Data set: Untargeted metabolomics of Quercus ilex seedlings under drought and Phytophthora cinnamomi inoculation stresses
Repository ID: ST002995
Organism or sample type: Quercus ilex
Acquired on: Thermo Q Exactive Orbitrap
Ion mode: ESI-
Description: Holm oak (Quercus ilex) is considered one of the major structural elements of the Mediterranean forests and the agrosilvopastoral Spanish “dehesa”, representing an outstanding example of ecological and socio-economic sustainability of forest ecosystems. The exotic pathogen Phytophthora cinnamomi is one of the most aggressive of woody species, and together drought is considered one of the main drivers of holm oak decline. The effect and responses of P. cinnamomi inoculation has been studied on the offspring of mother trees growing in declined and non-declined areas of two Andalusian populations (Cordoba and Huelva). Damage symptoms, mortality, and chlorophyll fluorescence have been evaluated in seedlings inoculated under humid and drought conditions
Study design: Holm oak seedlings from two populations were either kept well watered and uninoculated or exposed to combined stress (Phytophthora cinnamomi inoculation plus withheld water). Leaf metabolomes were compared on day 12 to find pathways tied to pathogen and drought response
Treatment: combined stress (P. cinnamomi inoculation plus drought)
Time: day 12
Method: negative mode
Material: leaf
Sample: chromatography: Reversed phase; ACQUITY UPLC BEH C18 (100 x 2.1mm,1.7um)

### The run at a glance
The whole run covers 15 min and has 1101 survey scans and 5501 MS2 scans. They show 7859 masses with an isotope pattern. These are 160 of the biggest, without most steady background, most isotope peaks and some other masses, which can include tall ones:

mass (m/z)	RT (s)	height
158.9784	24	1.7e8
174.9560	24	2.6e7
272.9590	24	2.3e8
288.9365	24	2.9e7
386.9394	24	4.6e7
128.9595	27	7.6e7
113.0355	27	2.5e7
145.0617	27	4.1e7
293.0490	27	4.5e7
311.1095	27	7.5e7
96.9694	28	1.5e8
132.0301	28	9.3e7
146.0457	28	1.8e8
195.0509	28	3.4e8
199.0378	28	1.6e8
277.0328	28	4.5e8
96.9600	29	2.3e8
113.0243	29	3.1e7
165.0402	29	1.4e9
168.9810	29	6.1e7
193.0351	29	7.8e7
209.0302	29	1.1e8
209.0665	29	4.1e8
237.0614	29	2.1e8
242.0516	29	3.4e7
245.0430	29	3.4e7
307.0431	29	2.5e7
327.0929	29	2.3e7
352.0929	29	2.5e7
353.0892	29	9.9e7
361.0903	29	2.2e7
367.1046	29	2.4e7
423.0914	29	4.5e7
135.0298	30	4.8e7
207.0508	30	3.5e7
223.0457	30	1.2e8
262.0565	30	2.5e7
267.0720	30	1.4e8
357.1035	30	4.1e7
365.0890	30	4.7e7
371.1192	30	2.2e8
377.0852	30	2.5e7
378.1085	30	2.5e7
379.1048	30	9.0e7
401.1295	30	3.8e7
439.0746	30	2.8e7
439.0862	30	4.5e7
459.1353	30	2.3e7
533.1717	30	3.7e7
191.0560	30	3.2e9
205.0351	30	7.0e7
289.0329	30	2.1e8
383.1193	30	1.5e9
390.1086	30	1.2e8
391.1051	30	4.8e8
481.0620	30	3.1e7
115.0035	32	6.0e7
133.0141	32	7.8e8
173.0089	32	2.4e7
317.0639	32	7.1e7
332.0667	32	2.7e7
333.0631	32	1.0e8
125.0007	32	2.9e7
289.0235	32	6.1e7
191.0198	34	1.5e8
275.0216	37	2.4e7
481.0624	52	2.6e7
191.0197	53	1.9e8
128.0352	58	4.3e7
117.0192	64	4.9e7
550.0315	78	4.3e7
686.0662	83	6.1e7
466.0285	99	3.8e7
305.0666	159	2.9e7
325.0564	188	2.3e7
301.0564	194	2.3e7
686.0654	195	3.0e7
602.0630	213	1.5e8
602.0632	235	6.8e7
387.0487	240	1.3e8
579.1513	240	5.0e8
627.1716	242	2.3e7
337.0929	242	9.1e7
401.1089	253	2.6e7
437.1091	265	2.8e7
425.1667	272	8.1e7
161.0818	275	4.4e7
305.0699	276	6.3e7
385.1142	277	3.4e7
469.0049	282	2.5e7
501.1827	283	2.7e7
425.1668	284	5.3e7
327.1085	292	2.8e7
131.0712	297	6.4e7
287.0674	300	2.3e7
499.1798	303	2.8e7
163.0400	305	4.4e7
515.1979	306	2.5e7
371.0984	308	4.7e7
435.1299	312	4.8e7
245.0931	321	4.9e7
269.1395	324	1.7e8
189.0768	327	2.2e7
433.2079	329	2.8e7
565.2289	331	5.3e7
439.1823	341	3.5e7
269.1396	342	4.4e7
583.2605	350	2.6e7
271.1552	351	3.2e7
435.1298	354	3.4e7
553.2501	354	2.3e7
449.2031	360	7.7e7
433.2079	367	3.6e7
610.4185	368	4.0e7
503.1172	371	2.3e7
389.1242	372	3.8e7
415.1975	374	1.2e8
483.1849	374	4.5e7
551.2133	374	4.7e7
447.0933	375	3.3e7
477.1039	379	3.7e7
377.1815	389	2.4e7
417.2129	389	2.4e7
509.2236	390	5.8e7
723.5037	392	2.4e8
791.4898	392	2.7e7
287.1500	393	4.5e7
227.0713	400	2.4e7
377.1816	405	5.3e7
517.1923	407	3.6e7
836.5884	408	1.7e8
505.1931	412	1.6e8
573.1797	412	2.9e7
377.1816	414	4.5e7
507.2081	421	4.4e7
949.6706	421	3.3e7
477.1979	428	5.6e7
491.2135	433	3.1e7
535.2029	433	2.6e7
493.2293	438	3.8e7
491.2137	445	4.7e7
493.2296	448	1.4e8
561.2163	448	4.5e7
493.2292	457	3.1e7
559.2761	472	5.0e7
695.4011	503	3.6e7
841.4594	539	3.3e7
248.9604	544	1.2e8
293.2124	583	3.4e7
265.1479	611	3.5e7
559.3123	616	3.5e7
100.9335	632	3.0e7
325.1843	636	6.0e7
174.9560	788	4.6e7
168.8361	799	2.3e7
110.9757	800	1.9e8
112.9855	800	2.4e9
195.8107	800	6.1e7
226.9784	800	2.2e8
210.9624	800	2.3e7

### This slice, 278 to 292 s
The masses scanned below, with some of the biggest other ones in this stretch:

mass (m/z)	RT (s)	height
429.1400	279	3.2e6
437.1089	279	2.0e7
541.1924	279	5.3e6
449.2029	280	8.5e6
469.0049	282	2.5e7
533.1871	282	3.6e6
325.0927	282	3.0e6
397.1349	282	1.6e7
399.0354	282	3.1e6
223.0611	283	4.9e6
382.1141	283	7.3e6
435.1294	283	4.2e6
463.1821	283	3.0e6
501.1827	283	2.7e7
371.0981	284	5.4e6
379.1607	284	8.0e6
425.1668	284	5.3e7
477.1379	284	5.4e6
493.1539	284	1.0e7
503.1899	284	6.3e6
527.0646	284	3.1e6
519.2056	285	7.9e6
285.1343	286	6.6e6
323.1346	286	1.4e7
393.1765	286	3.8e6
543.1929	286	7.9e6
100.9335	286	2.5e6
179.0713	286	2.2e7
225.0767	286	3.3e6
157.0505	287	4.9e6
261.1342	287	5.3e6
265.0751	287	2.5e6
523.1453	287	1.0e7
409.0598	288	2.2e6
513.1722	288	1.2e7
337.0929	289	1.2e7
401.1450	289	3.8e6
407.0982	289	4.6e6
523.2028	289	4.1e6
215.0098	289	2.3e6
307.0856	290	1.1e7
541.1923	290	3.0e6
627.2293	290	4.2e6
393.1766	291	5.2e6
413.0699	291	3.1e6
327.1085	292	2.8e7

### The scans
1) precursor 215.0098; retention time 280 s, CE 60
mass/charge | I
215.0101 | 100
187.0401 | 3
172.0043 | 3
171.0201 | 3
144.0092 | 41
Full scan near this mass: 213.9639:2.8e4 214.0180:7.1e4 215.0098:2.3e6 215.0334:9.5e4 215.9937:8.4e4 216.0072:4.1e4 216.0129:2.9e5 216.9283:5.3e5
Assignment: Likely formula C10H4N2O4 ([M-H]-, ion C10H3N2O4-).
Chance of each structure for C10H4N2O4 [M-H]-:
pyrrolo[3,4-f]isoindole-1,3,5,7-tetrone, O=c1[nH]c(=O)c2cc3c(=O)[nH]c(=O)c3cc12 0.49
pyrrolo[3,4-e]isoindole-1,3,6,8-tetrone, O=c1[nH]c(=O)c2c1ccc1c(=O)[nH]c(=O)c12 0.11
3,5-diiminofuro[3,4-f][2]benzofuran-1,7-dione, N=c1oc(=O)c2cc3c(=O)oc(=N)c3cc12 0.04
none of these 0.36

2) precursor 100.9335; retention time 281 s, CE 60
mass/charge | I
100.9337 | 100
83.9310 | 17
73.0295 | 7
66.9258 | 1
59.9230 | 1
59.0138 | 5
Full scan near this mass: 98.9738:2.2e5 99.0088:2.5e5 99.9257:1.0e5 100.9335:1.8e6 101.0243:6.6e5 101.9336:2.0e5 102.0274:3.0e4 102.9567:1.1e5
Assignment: Formula: undetermined. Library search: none.

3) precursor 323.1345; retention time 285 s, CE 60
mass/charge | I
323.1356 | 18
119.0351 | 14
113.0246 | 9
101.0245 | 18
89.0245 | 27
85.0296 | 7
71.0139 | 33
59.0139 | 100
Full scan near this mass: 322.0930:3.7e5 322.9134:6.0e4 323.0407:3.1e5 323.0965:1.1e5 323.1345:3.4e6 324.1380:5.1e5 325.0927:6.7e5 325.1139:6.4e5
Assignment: Peaks explained: 89.0245 C3H5O3-, 71.0139 C3H3O2-, 59.0139 C2H3O2-. Ion formula C13H23O9-; adduct and structure open.

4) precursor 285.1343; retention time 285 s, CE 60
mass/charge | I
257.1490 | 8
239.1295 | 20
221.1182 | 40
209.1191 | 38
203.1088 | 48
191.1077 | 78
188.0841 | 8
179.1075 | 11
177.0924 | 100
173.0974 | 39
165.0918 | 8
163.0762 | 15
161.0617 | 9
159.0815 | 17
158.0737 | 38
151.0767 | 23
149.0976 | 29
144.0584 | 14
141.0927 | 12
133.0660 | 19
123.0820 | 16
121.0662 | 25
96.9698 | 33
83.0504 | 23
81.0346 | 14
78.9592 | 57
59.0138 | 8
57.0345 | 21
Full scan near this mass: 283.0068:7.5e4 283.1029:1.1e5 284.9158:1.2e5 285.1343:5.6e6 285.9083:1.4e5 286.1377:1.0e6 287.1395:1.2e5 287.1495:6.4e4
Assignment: Assigned product ions: 191.1077 C12H15O2-, 177.0924 C11H13O2-. Ion formula C14H21O6-; adduct and structure open.

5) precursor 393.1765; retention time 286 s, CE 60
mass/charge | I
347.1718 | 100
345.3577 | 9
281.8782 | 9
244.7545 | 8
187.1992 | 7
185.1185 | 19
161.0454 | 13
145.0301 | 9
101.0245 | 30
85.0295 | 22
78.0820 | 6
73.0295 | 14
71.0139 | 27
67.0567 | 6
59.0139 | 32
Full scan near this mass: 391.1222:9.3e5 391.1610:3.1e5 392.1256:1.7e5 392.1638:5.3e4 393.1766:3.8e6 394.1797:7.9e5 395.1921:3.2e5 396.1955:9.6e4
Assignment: Fragment formulas: 347.1718 C16H27O8-, 59.0139 C2H3O2-. Ion formula C17H29O10-; adduct and structure open.

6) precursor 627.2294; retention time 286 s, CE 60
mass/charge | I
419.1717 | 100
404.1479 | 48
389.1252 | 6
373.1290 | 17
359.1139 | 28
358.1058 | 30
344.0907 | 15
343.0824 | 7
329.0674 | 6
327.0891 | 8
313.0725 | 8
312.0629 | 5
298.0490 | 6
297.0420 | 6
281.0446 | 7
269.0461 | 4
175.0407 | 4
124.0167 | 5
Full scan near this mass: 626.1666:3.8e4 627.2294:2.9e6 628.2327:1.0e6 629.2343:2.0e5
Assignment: Assigned ions: 419.1717 C22H27O8-, 359.1139 C19H19O7-. Ion formula C29H39O15-; adduct and structure open.

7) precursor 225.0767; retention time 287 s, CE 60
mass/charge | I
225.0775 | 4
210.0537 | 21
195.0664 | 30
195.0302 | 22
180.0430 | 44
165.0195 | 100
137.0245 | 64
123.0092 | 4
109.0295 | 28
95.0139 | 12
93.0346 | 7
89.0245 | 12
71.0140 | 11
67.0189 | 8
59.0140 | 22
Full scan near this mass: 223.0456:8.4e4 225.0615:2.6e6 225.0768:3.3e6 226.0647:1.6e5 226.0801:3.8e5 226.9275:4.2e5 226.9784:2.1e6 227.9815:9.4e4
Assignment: Assigned product ions: 195.0664 C10H11O4-, 195.0302 C9H7O5-, 165.0195 C8H5O4-, 137.0245 C7H5O3-, 109.0295 C6H5O2-, 59.0140 C2H3O2-. Ion formula C11H13O5-; adduct and structure open.

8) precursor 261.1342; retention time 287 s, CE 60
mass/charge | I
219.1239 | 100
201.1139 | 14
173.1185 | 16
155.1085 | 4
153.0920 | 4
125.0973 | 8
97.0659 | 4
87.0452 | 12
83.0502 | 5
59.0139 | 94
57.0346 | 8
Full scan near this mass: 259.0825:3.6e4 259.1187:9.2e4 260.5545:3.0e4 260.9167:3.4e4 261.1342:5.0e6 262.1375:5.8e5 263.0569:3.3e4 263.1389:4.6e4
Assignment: Peaks explained: 219.1239 C10H19O5-, 201.1139 C10H17O4-, 173.1185 C9H17O3-, 87.0452 C4H7O2-, 59.0139 C2H3O2-, 57.0346 C3H5O-. Ion formula C12H21O6-; adduct and structure open.

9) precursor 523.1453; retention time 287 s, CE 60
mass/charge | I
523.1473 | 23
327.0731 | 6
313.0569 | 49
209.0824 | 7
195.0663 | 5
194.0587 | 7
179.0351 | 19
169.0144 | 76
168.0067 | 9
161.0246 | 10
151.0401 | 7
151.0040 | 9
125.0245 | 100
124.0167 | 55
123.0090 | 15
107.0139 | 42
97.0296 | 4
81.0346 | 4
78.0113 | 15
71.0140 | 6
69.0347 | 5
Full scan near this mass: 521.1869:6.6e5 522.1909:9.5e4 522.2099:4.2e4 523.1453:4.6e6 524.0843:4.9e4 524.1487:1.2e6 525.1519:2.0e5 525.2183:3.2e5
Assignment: Assigned ions: 209.0824 C11H13O4-, 169.0144 C7H5O5-, 125.0245 C6H5O3-, 71.0140 C3H3O2-. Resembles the [M-H]- spectrum of ginnalin A (O=C(OCC1OCC(OC(=O)c2cc(O)c(O)c(O)c2)C(O)C1O)c1cc(O)c(O)c(O)c1, m/z 467.0831); the precursor differs by +C4H8. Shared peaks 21, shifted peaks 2. That gives C24H28O13 ([M-H]-). Treat the relationship as a lead only.

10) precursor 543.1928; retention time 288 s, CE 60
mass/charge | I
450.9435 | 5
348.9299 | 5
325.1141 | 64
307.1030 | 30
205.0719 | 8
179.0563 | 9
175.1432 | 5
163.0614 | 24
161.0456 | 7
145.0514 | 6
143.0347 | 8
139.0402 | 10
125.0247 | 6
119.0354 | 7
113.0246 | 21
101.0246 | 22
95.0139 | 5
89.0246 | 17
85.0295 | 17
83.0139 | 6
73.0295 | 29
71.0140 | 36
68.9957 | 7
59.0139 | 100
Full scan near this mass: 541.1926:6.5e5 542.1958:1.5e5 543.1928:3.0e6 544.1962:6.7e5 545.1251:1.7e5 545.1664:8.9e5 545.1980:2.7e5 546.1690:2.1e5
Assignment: Assigned product ions: 325.1141 C12H21O10-, 307.1030 C12H19O9-, 71.0140 C3H3O2-, 59.0139 C2H3O2-. Ion formula C21H35O16-; adduct and structure open.

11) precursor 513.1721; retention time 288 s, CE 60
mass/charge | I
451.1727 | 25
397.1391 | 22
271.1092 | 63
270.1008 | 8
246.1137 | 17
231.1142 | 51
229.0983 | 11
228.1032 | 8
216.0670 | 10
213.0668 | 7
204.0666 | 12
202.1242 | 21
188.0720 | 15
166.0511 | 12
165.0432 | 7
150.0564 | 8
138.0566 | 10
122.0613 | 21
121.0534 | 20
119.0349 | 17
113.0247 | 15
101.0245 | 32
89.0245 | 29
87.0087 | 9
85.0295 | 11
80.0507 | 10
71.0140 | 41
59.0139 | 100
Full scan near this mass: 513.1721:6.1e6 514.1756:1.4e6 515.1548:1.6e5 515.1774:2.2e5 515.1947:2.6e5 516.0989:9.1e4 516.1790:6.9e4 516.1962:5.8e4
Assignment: Likely formula C22H30N2O12 ([M-H]-, ion C22H29N2O12-).

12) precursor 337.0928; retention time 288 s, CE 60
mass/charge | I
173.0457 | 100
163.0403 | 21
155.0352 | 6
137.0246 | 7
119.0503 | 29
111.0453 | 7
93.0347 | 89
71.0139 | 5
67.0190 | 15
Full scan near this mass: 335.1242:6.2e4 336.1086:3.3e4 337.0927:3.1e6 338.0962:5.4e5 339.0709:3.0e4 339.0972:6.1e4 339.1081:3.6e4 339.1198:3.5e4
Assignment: Level 2: 4-P-Coumaroylquinic acid | C16H18O8 | [M-H]- | O=C(C=Cc1ccc(O)cc1)OC1C(O)CC(O)(C(=O)O)CC1O Regioisomers cannot be ruled out by MS2.

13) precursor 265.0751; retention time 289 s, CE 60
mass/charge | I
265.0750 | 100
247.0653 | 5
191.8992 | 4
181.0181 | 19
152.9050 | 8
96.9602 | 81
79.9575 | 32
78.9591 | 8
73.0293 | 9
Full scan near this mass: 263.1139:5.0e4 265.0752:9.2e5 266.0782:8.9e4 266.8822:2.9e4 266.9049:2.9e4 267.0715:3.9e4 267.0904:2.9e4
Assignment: Fragment formulas: 181.0181 C5H9O5S-, 96.9602 HO4S-, 73.0293 C3H5O2-. Likely formula C10H18O6S ([M-H]-, ion C10H17O6S-).

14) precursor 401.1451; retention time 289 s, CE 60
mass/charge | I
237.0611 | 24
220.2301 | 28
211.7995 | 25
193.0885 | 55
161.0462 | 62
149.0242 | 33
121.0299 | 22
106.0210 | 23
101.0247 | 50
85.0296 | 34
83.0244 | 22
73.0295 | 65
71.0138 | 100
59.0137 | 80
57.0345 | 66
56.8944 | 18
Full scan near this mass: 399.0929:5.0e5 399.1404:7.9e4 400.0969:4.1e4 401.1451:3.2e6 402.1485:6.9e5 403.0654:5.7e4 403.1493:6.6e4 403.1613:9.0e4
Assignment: Assigned ions: 71.0138 C3H3O2-, 59.0137 C2H3O2-, 57.0345 C3H5O-. Ion formula C18H25O10-; adduct and structure open.

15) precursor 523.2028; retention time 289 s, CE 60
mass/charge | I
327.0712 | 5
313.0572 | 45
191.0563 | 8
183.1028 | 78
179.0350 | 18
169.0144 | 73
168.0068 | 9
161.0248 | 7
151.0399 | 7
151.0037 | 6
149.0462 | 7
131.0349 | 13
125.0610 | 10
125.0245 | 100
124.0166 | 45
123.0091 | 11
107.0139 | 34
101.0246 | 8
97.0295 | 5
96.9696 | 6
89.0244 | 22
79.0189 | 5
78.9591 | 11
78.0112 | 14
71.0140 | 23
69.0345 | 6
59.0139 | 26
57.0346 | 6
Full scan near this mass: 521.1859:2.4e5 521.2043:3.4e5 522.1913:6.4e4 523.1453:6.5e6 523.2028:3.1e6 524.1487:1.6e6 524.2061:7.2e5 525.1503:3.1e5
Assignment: Assigned product ions: 183.1028 C10H15O3-, 169.0144 C7H5O5-, 125.0245 C6H5O3-. Ion formula probably C22H35O14-. The spectrum may be mixed.

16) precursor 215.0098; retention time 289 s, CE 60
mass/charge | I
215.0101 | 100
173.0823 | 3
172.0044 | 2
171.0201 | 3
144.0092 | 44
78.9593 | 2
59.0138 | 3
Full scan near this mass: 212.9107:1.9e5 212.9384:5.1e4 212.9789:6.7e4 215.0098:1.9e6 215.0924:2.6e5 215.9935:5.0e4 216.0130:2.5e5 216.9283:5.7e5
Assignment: Likely formula C10H4N2O4 ([M-H]-, ion C10H3N2O4-).
Chance of each structure for C10H4N2O4 [M-H]-:
pyrrolo[3,4-f]isoindole-1,3,5,7-tetrone, O=c1[nH]c(=O)c2cc3c(=O)[nH]c(=O)c3cc12 0.49
pyrrolo[3,4-e]isoindole-1,3,6,8-tetrone, O=c1[nH]c(=O)c2c1ccc1c(=O)[nH]c(=O)c12 0.11
3,5-diiminofuro[3,4-f][2]benzofuran-1,7-dione, N=c1oc(=O)c2cc3c(=O)oc(=N)c3cc12 0.04
none of these 0.36

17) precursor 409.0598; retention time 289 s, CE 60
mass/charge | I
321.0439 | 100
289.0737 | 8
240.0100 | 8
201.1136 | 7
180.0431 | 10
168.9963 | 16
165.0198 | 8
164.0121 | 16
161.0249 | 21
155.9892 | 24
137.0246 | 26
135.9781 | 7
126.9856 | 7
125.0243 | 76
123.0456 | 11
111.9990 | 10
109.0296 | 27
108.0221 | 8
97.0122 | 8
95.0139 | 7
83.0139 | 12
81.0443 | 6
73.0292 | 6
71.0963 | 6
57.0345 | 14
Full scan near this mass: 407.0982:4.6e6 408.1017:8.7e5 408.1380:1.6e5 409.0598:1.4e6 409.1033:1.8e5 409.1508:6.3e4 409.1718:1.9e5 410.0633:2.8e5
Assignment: Fragment formulas: 321.0439 C15H13O6S-, 137.0246 C7H5O3-, 125.0243 C6H5O3-, 109.0296 C6H5O2-. Likely formula C18H18O9S ([M-H]-, ion C18H17O9S-).

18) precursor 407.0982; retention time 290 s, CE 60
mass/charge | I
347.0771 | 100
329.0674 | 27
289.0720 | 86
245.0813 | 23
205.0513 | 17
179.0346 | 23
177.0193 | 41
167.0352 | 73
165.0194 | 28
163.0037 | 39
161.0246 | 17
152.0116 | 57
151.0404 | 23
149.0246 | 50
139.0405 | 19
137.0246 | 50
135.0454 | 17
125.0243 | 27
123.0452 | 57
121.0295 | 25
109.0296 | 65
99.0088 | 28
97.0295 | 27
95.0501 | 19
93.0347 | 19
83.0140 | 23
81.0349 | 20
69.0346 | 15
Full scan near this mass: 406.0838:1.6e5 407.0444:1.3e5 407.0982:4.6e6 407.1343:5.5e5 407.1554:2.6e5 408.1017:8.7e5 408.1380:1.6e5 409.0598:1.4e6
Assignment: Peaks explained: 347.0771 C17H15O8-, 289.0720 C15H13O6-, 167.0352 C8H7O4-. Ion formula C19H19O10-; adduct and structure open.

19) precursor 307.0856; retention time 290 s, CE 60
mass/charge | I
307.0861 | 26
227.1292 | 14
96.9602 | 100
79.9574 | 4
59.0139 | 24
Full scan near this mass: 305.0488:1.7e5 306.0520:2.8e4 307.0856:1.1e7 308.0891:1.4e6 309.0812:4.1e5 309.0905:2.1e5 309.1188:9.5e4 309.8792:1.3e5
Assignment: Fragment formulas: 96.9602 HO4S-, 59.0139 C2H3O2-. Likely formula C12H20O7S ([M-H]-, ion C12H19O7S-).
Chance of each structure for C12H20O7S [M-H]-:
11-sulfooxy-9,10-dihydrojasmonic acid, CC(CCCC1C(=O)CCC1CC(=O)O)OS(=O)(=O)O 0.16
12-sulfooxy-9,10-dihydrojasmonic acid, O=C(O)CC1CCC(=O)C1CCCCCOS(=O)(=O)O 0.06
none of these 0.78

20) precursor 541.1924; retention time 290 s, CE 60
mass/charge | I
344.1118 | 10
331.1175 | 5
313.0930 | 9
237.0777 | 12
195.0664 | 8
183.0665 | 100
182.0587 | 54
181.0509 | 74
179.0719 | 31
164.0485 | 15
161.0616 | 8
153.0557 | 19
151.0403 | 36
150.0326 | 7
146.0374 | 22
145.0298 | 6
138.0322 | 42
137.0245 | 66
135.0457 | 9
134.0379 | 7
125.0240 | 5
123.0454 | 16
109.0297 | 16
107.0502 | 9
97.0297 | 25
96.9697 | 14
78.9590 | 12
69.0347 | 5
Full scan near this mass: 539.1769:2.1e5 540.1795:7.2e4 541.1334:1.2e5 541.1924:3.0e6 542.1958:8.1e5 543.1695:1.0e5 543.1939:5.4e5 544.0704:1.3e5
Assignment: Fragment formulas: 183.0665 C9H11O4-, 181.0509 C9H9O4-, 179.0719 C10H11O3-, 151.0403 C8H7O3-, 137.0245 C7H5O3-, 97.0297 C5H5O2-. Ion formula C25H33O13-; adduct and structure open.

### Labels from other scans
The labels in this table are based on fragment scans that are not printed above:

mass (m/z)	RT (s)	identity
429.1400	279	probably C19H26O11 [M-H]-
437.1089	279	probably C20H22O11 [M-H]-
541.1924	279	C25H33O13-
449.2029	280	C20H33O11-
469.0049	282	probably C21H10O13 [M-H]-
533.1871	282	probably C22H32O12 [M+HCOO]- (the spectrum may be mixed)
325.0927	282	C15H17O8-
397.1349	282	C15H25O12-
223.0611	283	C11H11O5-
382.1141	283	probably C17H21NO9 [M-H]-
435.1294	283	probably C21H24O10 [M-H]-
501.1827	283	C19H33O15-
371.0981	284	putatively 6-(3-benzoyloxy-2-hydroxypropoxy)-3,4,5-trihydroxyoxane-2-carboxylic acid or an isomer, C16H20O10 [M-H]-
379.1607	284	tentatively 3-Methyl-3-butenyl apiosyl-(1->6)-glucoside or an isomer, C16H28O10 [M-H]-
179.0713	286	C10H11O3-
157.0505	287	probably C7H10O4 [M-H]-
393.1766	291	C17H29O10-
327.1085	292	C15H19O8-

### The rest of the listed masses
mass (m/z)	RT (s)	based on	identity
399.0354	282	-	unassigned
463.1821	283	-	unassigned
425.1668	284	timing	probably [M+HCOO]- of the molecule that gives 379.1607 (tentatively 3-Methyl-3-butenyl apiosyl-(1->6)-glucoside or an isomer)
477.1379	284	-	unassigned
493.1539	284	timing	probably [M+CF3COO]- of the molecule that gives 379.1607 (tentatively 3-Methyl-3-butenyl apiosyl-(1->6)-glucoside or an isomer)
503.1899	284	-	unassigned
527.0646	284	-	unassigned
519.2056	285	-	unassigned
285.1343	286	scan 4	C14H21O6-
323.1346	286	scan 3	C13H23O9-
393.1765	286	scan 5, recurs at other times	C17H29O10- (perhaps background, or a peak's tail)
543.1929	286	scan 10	C21H35O16-
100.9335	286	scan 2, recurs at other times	unassigned (perhaps background, or a peak's tail)
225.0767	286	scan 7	C11H13O5-
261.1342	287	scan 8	C12H21O6-
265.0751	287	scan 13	probably C10H18O6S [M-H]-
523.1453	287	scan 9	probably C24H28O13 [M-H]-
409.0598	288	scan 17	probably C18H18O9S [M-H]-
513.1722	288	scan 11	probably C22H30N2O12 [M-H]-
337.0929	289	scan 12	putatively 4-P-Coumaroylquinic acid, C16H18O8 [M-H]-
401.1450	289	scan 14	C18H25O10-
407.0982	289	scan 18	C19H19O10-
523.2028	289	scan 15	tentatively C22H35O14- (the spectrum may be mixed)
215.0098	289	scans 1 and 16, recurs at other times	probably C10H4N2O4 [M-H]- (perhaps background, or a peak's tail)
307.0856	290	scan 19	probably C12H20O7S [M-H]-
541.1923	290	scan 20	C25H33O13-
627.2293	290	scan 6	C29H39O15-
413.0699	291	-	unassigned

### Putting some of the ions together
- At 284 s, 3 masses probably come from one molecule, tentatively 3-Methyl-3-butenyl apiosyl-(1->6)-glucoside or an isomer (C16H28O10): 379.1607 [M-H]-, 425.1668 [M+HCOO]- and 493.1539 [M+CF3COO]-.